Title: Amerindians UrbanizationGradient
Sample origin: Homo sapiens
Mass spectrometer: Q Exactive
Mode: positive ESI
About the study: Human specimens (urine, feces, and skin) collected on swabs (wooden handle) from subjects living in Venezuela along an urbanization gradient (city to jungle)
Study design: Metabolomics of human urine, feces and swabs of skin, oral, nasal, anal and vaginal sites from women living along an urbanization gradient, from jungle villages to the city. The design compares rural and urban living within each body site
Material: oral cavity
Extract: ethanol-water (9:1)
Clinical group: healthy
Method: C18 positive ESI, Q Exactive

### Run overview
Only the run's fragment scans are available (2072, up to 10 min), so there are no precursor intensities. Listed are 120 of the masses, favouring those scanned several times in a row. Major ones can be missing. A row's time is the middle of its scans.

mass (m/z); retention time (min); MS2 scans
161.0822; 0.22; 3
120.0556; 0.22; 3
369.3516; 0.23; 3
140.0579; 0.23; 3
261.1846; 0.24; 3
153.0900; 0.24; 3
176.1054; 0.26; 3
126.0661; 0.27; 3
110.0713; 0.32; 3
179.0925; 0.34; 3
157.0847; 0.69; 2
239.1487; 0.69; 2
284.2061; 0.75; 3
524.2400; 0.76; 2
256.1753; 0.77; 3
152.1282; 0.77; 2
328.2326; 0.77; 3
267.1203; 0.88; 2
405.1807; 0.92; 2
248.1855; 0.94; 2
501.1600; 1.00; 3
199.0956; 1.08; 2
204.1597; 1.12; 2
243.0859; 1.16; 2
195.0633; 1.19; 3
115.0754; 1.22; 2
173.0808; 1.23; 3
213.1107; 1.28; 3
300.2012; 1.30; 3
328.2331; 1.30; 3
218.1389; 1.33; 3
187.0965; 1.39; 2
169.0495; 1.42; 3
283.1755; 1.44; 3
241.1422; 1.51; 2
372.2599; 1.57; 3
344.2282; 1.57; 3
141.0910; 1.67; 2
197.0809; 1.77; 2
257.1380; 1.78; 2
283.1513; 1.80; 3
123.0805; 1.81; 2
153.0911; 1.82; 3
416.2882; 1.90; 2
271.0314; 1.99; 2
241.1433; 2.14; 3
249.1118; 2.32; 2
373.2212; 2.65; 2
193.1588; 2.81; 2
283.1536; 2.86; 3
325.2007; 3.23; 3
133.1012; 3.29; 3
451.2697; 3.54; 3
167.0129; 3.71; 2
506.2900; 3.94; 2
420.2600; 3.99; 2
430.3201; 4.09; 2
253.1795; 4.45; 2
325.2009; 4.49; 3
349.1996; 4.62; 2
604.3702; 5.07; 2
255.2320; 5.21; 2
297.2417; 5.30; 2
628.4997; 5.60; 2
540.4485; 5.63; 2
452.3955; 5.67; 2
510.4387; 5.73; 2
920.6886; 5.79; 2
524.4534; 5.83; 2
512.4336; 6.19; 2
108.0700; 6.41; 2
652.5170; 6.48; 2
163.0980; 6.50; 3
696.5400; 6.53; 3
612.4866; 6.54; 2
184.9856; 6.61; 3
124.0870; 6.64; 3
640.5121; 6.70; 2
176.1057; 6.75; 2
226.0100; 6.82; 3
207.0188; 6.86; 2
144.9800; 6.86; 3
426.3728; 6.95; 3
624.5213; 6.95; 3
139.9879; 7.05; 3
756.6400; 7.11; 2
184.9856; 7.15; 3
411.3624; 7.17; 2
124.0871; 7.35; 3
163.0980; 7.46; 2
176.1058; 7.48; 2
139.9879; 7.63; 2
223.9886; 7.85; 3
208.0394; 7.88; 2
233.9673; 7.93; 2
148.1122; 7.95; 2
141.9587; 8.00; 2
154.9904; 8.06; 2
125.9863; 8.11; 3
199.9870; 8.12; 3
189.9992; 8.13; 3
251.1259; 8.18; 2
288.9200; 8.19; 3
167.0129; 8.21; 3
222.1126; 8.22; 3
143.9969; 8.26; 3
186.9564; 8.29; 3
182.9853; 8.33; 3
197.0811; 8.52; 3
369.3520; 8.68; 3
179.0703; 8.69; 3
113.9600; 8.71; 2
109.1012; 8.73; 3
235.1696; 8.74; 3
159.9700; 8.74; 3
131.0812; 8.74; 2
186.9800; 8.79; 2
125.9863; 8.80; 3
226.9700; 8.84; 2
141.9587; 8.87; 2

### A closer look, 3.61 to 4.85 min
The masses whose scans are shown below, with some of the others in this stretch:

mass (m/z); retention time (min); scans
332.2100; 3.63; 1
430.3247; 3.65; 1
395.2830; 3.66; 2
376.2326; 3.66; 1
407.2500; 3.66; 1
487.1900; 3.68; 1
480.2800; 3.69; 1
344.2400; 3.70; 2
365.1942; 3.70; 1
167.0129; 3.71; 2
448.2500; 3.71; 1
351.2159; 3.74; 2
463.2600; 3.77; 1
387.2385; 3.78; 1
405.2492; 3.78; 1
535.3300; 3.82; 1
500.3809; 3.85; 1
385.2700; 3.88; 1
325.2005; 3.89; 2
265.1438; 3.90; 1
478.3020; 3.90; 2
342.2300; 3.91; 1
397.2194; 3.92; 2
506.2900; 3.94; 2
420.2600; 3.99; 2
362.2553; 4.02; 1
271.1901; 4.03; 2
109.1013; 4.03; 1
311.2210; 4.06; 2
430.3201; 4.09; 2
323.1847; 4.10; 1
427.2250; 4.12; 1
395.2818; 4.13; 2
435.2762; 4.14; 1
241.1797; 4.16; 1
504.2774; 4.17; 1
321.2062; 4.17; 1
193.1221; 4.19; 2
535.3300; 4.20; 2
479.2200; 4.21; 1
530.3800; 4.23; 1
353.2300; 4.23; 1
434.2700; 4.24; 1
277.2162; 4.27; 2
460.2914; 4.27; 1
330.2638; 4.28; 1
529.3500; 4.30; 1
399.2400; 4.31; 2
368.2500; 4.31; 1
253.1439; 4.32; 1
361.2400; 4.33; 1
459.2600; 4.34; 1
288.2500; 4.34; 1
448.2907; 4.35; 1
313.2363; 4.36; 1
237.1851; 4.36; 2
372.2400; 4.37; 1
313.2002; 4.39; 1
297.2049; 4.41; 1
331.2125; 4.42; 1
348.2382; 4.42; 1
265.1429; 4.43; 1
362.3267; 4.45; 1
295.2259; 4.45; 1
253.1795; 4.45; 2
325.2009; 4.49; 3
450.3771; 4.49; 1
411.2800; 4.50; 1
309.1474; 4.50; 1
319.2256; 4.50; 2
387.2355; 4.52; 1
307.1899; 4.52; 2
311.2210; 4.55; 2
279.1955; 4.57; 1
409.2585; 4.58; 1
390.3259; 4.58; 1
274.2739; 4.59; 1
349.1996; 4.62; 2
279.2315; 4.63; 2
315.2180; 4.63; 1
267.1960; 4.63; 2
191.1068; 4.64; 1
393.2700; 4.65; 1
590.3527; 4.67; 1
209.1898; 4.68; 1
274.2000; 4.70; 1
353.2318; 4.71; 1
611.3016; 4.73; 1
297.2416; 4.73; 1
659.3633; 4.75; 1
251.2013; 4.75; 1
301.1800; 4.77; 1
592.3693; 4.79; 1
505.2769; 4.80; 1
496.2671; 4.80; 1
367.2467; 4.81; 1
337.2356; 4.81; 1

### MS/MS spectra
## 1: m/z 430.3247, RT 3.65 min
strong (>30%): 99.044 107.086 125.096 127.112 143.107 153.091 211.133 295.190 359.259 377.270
Low-mass fragments fit 107.086 C8H11+.

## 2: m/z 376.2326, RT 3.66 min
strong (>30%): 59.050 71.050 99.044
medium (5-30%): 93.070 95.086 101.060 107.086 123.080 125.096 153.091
Ion C18H34NO7+, likely [M+NH4]+ of C18H30O7; structure open. This scan alone may not settle the call. Estimated probability 0.80.
Annotated peaks: 59.050 C3H7O+; 71.050 C4H7O+; 93.070 C7H9+; 95.086 C7H11+; 99.044 C5H7O2+; 101.060 C5H9O2+; 107.086 C8H11+; 123.080 C8H11O+; 125.096 C8H13O+; 153.091 C9H13O2+

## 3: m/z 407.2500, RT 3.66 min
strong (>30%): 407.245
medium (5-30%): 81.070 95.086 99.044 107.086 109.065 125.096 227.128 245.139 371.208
Tentative formulas, best first: C17H35N4O7+ 0.10. Low-mass fragments fit 107.086 C8H11+, 95.086 C7H11+, 81.070 C6H9+.

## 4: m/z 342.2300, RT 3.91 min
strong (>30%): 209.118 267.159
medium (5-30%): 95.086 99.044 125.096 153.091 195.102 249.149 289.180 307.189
Ion C18H32NO5+, likely [M+NH4]+ of C18H28O5; structure open. Estimated probability 0.99.
Annotated peaks: 95.086 C7H11+; 99.044 C5H7O2+; 125.096 C8H13O+; 153.091 C9H13O2+; 195.102 C11H15O3+; 209.118 C12H17O3+; 249.149 C15H21O3+; 267.159 C15H23O4+ (C3H9NO lost); 289.180 C18H25O3+ (2 H2O + NH3 lost); 307.189 C18H27O4+ (H2O + NH3 lost)

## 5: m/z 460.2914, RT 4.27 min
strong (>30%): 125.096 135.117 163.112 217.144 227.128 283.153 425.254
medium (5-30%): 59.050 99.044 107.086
Ion C23H42NO8+, likely [M+NH4]+ of C23H38O8; structure open. Estimated probability 0.99.
Annotated peaks: 59.050 C3H7O+; 99.044 C5H7O2+; 107.086 C8H11+; 125.096 C8H13O+; 135.117 C10H15+; 163.112 C11H15O+; 217.144 C11H21O4+; 227.128 C12H19O4+; 283.153 C15H23O5+; 425.254 C23H37O7+ (H2O + NH3 lost)

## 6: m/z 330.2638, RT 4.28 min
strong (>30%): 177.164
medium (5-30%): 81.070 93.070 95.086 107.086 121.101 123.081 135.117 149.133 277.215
Ion C18H36NO4+, likely [M+NH4]+ of C18H32O4; structure open. Estimated probability 0.95.
Annotated peaks: 81.070 C6H9+; 93.070 C7H9+; 95.086 C7H11+; 107.086 C8H11+; 123.081 C8H11O+; 135.117 C10H15+; 149.133 C11H17+; 177.164 C13H21+; 277.215 C18H29O2+ (2 H2O + NH3 lost)

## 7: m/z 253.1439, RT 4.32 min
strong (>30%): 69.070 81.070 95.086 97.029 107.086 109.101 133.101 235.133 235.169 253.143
The ion is C14H21O4+. Estimated probability 0.99.
Annotated peaks: 69.070 C5H9+; 81.070 C6H9+; 95.086 C7H11+; 97.029 C5H5O2+; 107.086 C8H11+; 109.101 C8H13+; 133.101 C10H13+; 235.133 C14H19O3+ (H2O lost); 253.143 C14H21O4+ (precursor)

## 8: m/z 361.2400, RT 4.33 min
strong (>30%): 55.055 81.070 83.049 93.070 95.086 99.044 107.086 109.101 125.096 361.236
The ion is C22H33O4+. Estimated probability 0.97.
Annotated peaks: 55.055 C4H7+; 81.070 C6H9+; 83.049 C5H7O+; 93.070 C7H9+; 95.086 C7H11+; 99.044 C5H7O2+; 107.086 C8H11+; 109.101 C8H13+; 125.096 C8H13O+; 361.236 C22H33O4+ (precursor)

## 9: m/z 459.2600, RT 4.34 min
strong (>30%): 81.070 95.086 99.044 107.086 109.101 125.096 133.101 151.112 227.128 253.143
The ion is C23H39O9+. Estimated probability 0.96.
Annotated peaks: 81.070 C6H9+; 95.086 C7H11+; 99.044 C5H7O2+; 107.086 C8H11+; 109.101 C8H13+; 125.096 C8H13O+; 133.101 C10H13+; 151.112 C10H15O+; 227.128 C12H19O4+; 253.143 C14H21O4+

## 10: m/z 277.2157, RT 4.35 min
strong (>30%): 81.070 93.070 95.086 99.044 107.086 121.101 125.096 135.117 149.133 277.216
Elutes with scan 6, and the two masses fit one molecule, C18H32O4, as [M+NH4]+ there and [M+H-2H2O]+ here. So this ion is probably C18H29O2+.
Annotated peaks: 81.070 C6H9+; 93.070 C7H9+; 95.086 C7H11+; 99.044 C5H7O2+; 107.086 C8H11+; 125.096 C8H13O+; 135.117 C10H15+; 149.133 C11H17+; 277.216 C18H29O2+ (precursor)

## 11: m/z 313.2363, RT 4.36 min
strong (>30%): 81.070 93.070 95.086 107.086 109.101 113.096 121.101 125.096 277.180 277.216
Appears at about the same time as scan 6, and the two masses fit one molecule, C18H32O4, as [M+NH4]+ there and [M+H]+ here. That would make the ion C18H33O4+.
Annotated peaks: 81.070 C6H9+; 93.070 C7H9+; 95.086 C7H11+; 107.086 C8H11+; 109.101 C8H13+; 113.096 C7H13O+; 125.096 C8H13O+; 277.216 C18H29O2+ (2 H2O lost)

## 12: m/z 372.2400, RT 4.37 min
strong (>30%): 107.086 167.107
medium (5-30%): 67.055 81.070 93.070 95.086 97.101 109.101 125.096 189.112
Ion C19H34NO6+, likely [M+NH4]+ of C19H30O6; structure open. Estimated probability 0.91.
Annotated peaks: 67.055 C5H7+; 81.070 C6H9+; 93.070 C7H9+; 95.086 C7H11+; 97.101 C7H13+; 107.086 C8H11+; 109.101 C8H13+; 125.096 C8H13O+; 167.107 C10H15O2+; 189.112 C9H17O4+

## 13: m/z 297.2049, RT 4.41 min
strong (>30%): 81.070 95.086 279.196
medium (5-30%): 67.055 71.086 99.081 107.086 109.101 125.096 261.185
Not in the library, but it fragments like FA 18:3;O offset by +1.9793 = +O -CH2. Formula C17H28O4, [M+H]+. The link is tentative.
Annotated peaks: 67.055 C5H7+; 71.086 C5H11+; 81.070 C6H9+; 95.086 C7H11+; 99.081 C6H11O+; 107.086 C8H11+; 109.101 C8H13+; 125.096 C8H13O+; 279.196 C17H27O3+ (H2O lost)

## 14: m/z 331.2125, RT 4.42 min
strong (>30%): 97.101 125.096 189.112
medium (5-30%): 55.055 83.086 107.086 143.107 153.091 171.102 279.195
Ion C17H31O6+, likely [M+H]+ of C17H30O6; structure open. Estimated probability 0.98.
Structure candidates for C17H30O6 [M+H]+, most likely first: O=C(O)CCCCCCCOC(=O)CCCCCCCC(=O)O (in silico) 0.10; not listed 0.90
Annotated peaks: 55.055 C4H7+; 83.086 C6H11+; 97.101 C7H13+; 107.086 C8H11+; 125.096 C8H13O+; 143.107 C8H15O2+; 153.091 C9H13O2+; 171.102 C9H15O3+; 189.112 C9H17O4+

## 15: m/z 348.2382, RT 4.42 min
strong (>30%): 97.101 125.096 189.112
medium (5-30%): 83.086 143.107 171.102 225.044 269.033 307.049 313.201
Elutes with scan 14, and the two masses fit one molecule, C17H30O6, as [M+H]+ there and [M+NH4]+ here. So this ion is probably C17H34NO6+.
Annotated peaks: 83.086 C6H11+; 97.101 C7H13+; 125.096 C8H13O+; 143.107 C8H15O2+; 171.102 C9H15O3+; 189.112 C9H17O4+; 313.201 C17H29O5+ (H2O + NH3 lost)

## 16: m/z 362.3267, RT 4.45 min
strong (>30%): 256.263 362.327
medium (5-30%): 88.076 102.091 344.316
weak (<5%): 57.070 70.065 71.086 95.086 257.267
Ion C20H44NO4+, likely [M+H]+ of C20H43NO4; structure open. Estimated probability 0.98.
Structure candidates for C20H43NO4 [M+H]+, most likely first: CCCCCCCCCCCCN(CCO)CCOCCOCCO (in silico) 0.15; CCCCCCCCCCCCN(CCOCCO)CCOCCO 0.06; not listed 0.79
Annotated peaks: 70.065 C4H8N+; 88.076 C4H10NO+; 102.091 C5H12NO+; 256.263 C16H34NO+; 344.316 C20H42NO3+ (H2O lost); 362.327 C20H44NO4+ (precursor)

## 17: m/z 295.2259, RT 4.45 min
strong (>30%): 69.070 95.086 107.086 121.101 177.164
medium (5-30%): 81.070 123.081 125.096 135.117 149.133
The ion is C18H31O3+. Estimated probability 1.00.
Annotated peaks: 69.070 C5H9+; 81.070 C6H9+; 95.086 C7H11+; 107.086 C8H11+; 123.081 C8H11O+; 125.096 C8H13O+; 135.117 C10H15+; 149.133 C11H17+; 177.164 C13H21+

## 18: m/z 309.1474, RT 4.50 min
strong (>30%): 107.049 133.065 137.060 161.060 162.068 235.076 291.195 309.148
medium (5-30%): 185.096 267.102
The ion is C20H21O3+. Estimated probability 0.98.
Annotated peaks: 107.049 C7H7O+; 133.065 C9H9O+; 137.060 C8H9O2+; 161.060 C10H9O2+; 162.068 C10H10O2+•; 185.096 C13H13O+; 235.076 C16H11O2+ (C4H10O lost); 267.102 C17H15O3+ (C3H6 lost); 309.148 C20H21O3+ (precursor)

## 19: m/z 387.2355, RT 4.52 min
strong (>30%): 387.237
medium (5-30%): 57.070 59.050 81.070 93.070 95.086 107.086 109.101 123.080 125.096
Formula only (level 4): C20H34O7, [M+H]+.
Annotated peaks: 57.070 C4H9+; 59.050 C3H7O+; 81.070 C6H9+; 93.070 C7H9+; 95.086 C7H11+; 107.086 C8H11+; 109.101 C8H13+; 123.080 C8H11O+; 125.096 C8H13O+; 387.237 C20H35O7+ (precursor)

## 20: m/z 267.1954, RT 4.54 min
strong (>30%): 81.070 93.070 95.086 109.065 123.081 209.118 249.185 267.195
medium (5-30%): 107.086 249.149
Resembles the [M+H-H2O]+ spectrum of FA 18:3;O2 (m/z 293.2111); the precursor differs by -C2H2. That gives C16H27O3+. The link is tentative.
Annotated peaks: 81.070 C6H9+; 93.070 C7H9+; 95.086 C7H11+; 107.086 C8H11+; 109.065 C7H9O+; 123.081 C8H11O+; 249.185 C16H25O2+ (H2O lost); 267.195 C16H27O3+ (precursor)

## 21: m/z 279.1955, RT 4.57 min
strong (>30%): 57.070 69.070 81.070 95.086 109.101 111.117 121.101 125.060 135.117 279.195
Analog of FA 18:4; mass difference +1.9793, +O -CH2. Formula C17H26O3, [M+H]+. The link is tentative.
Annotated peaks: 57.070 C4H9+; 69.070 C5H9+; 81.070 C6H9+; 95.086 C7H11+; 109.101 C8H13+; 125.060 C7H9O2+; 135.117 C10H15+; 279.195 C17H27O3+ (precursor)

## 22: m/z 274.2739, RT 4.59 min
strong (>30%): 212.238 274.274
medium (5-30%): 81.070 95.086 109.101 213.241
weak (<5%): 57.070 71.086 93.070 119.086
The ion is C16H36NO2+. Estimated probability 1.00.
Annotated peaks: 57.070 C4H9+; 71.086 C5H11+; 81.070 C6H9+; 93.070 C7H9+; 95.086 C7H11+; 109.101 C8H13+; 212.238 C14H30N+ (C2H6O2 lost); 274.274 C16H36NO2+ (precursor)

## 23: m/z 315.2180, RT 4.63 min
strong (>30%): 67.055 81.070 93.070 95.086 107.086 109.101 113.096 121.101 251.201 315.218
The ion is C17H31O5+. Estimated probability 1.00.
Annotated peaks: 67.055 C5H7+; 81.070 C6H9+; 93.070 C7H9+; 95.086 C7H11+; 107.086 C8H11+; 109.101 C8H13+; 113.096 C7H13O+; 251.201 C16H27O2+ (CH2O2 + H2O lost); 315.218 C17H31O5+ (precursor)

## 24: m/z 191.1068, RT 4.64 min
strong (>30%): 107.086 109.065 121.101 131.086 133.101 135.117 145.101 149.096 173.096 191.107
The ion is C12H15O2+. Estimated probability 1.00.
Annotated peaks: 107.086 C8H11+ (C4H4O2 lost); 109.065 C7H9O+ (C5H6O lost); 131.086 C10H11+ (C2H4O2 lost); 133.101 C10H13+ (C2H2O2 lost); 135.117 C10H15+ (C2O2 lost); 145.101 C11H13+ (CH2O2 lost); 149.096 C10H13O+ (C2H2O lost); 173.096 C12H13O+ (H2O lost); 191.107 C12H15O2+ (precursor)

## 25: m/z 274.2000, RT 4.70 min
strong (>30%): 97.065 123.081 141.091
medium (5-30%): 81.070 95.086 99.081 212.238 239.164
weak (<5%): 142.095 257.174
Ion C14H28NO4+, likely [M+NH4]+ of C14H24O4; structure open. Estimated probability 0.99.
Annotated peaks: 81.070 C6H9+; 95.086 C7H11+; 97.065 C6H9O+; 99.081 C6H11O+; 123.081 C8H11O+; 141.091 C8H13O2+; 239.164 C14H23O3+ (H2O + NH3 lost); 257.174 C14H25O4+ (NH3 lost)

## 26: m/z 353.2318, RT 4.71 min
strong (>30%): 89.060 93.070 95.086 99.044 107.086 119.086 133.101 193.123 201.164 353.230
Ion C20H33O5+, likely [M+H]+ of C20H32O5; structure open. Estimated probability 0.96.
Annotated peaks: 93.070 C7H9+; 95.086 C7H11+; 99.044 C5H7O2+; 107.086 C8H11+; 119.086 C9H11+; 133.101 C10H13+; 193.123 C12H17O2+; 201.164 C15H21+; 353.230 C20H33O5+ (precursor)

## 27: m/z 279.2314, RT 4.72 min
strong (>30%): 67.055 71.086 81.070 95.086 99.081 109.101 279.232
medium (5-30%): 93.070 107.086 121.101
The ion is C18H31O2+. Estimated probability 1.00. Likely class: Fatty Acyls.
Annotated peaks: 67.055 C5H7+; 71.086 C5H11+; 81.070 C6H9+; 93.070 C7H9+; 95.086 C7H11+; 99.081 C6H11O+; 107.086 C8H11+; 109.101 C8H13+; 279.232 C18H31O2+ (precursor)

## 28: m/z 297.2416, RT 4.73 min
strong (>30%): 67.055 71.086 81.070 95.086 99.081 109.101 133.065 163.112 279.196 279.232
The ion is C18H33O3+. Estimated probability 1.00.
Annotated peaks: 67.055 C5H7+; 71.086 C5H11+; 81.070 C6H9+; 95.086 C7H11+; 99.081 C6H11O+; 109.101 C8H13+; 133.065 C9H9O+; 163.112 C11H15O+; 279.232 C18H31O2+ (H2O lost)

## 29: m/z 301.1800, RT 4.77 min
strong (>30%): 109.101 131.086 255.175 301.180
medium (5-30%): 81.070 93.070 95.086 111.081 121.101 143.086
The ion is C19H25O3+. Estimated probability 1.00.
Annotated peaks: 81.070 C6H9+; 93.070 C7H9+; 95.086 C7H11+; 109.101 C8H13+; 111.081 C7H11O+; 131.086 C10H11+; 143.086 C11H11+; 255.175 C18H23O+ (CH2O2 lost); 301.180 C19H25O3+ (precursor)

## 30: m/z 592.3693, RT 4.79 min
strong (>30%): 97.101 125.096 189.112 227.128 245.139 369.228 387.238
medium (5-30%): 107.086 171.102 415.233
Ion C29H54NO11+, likely [M+NH4]+ of C29H50O11; structure open. Estimated probability 1.00.
Annotated peaks: 97.101 C7H13+; 107.086 C8H11+; 125.096 C8H13O+; 171.102 C9H15O3+; 189.112 C9H17O4+; 227.128 C12H19O4+; 245.139 C12H21O5+; 369.228 C20H33O6+; 387.238 C20H35O7+; 415.233 C21H35O8+

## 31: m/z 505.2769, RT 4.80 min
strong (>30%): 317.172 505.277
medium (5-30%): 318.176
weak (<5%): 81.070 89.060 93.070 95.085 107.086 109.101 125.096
Ion C26H42NaO8+, likely [M+Na]+ of C26H42O8; structure open. Estimated probability 0.95.
Annotated peaks: 317.172 C17H26NaO4+; 505.277 C26H42NaO8+ (precursor)

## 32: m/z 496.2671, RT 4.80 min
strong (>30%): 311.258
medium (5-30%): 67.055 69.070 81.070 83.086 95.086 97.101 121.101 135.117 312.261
The ion is C22H43NO9P+. Estimated probability 1.00. Likely class: Glycerophospholipids.
Annotated peaks: 67.055 C5H7+; 69.070 C5H9+; 81.070 C6H9+; 83.086 C6H11+; 95.086 C7H11+; 97.101 C7H13+; 135.117 C10H15+; 311.258 C19H35O3+

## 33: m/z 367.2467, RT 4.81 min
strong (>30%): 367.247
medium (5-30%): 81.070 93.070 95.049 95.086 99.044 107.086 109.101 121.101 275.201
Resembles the [M+H-H2O]+ spectrum of FA 18:2;O3 (m/z 311.2217); the precursor differs by +C3H4O. That gives C21H35O5+. Treat the relationship as a lead only.
Annotated peaks: 81.070 C6H9+; 93.070 C7H9+; 95.049 C6H7O+; 95.086 C7H11+; 107.086 C8H11+; 109.101 C8H13+; 275.201 C18H27O2+ (C3H8O3 lost); 367.247 C21H35O5+ (precursor)

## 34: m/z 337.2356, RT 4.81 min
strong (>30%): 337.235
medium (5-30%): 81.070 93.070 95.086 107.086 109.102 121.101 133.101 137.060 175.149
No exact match. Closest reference: FA 18:3;O2 ([M+H-H2O]+ 293.2111), shifted by +44.0262 (+C2H4O). Ion formula C20H33O4+. The scaffold is a hypothesis.
Annotated peaks: 81.070 C6H9+; 93.070 C7H9+; 95.086 C7H11+; 107.086 C8H11+; 109.102 C8H13+; 133.101 C10H13+; 337.235 C20H33O4+ (precursor)

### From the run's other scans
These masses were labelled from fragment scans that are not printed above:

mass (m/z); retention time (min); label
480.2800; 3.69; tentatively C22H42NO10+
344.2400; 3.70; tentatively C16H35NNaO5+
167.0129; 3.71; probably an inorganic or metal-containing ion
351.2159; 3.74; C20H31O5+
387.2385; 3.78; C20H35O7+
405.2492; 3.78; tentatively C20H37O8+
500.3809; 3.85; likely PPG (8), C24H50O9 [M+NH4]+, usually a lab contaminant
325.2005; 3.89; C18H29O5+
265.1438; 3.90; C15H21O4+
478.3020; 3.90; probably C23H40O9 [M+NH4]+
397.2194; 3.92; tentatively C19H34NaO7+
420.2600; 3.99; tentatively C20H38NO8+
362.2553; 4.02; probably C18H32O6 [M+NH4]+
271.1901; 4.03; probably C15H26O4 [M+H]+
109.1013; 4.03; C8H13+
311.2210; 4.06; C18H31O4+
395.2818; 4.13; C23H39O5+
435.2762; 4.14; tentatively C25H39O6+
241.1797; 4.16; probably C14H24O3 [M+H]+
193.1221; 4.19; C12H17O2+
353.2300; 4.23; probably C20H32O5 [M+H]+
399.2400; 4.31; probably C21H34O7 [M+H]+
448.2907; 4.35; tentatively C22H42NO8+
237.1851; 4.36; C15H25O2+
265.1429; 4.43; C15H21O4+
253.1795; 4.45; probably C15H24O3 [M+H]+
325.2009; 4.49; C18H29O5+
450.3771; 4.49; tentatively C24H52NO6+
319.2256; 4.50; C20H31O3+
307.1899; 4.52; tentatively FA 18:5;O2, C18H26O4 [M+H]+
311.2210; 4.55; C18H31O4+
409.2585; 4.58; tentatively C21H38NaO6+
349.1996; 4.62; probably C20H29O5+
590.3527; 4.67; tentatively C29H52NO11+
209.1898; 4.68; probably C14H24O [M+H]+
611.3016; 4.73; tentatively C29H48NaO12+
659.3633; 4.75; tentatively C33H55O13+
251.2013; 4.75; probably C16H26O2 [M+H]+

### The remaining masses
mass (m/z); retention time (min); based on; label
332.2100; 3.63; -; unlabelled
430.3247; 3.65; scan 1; unlabelled
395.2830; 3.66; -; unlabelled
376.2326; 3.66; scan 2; probably C18H30O7 [M+NH4]+
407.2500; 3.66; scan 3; unlabelled
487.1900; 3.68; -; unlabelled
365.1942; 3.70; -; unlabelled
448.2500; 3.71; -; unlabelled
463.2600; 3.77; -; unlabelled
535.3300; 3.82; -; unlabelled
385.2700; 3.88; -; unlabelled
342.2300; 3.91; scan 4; probably C18H28O5 [M+NH4]+
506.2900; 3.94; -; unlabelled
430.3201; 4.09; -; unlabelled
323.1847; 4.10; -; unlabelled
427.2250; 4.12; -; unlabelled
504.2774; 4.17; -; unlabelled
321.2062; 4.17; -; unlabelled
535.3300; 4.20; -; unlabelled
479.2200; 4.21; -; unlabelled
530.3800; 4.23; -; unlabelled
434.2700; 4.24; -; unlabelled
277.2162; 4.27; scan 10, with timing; probably [M+H-2H2O]+ of the molecule that gives 330.2638 (C18H32O4)
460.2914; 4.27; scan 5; probably C23H38O8 [M+NH4]+
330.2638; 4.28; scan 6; probably C18H32O4 [M+NH4]+
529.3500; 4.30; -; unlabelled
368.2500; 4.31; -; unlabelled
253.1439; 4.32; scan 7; C14H21O4+
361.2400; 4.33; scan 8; C22H33O4+
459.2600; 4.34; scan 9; C23H39O9+
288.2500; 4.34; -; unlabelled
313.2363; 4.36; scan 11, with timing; probably [M+H]+ of the molecule that gives 330.2638 (C18H32O4)
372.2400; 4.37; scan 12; probably C19H30O6 [M+NH4]+
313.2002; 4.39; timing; probably [M+H-H2O]+ of the molecule that gives 331.2125 (C17H30O6)
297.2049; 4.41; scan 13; probably C17H28O4 [M+H]+
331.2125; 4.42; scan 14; probably C17H30O6 [M+H]+
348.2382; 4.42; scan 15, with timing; probably [M+NH4]+ of the molecule that gives 331.2125 (C17H30O6)
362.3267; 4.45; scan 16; probably C20H43NO4 [M+H]+
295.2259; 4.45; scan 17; C18H31O3+
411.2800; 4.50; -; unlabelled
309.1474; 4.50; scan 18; C20H21O3+
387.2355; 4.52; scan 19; probably C20H34O7 [M+H]+
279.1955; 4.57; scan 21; probably C17H26O3 [M+H]+
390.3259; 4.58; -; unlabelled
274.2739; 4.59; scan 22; C16H36NO2+
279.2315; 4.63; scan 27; C18H31O2+
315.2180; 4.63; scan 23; C17H31O5+
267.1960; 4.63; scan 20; C16H27O3+
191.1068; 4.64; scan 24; C12H15O2+
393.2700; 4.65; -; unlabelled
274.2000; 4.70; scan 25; probably C14H24O4 [M+NH4]+
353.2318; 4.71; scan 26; probably C20H32O5 [M+H]+
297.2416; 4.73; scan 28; C18H33O3+
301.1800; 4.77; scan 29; C19H25O3+
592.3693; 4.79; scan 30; probably C29H50O11 [M+NH4]+
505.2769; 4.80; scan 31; probably C26H42O8 [M+Na]+
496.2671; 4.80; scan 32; C22H43NO9P+
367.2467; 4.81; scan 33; C21H35O5+
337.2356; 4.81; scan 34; C20H33O4+

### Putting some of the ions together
- At 4.28 min, 3 masses probably come from one molecule, C18H32O4: 330.2638 [M+NH4]+, 313.2363 [M+H]+ and 277.2162 [M+H-2H2O]+.
- At 4.42 min, 3 masses probably come from one molecule, C17H30O6: 331.2125 [M+H]+, 348.2382 [M+NH4]+ and 313.2002 [M+H-H2O]+.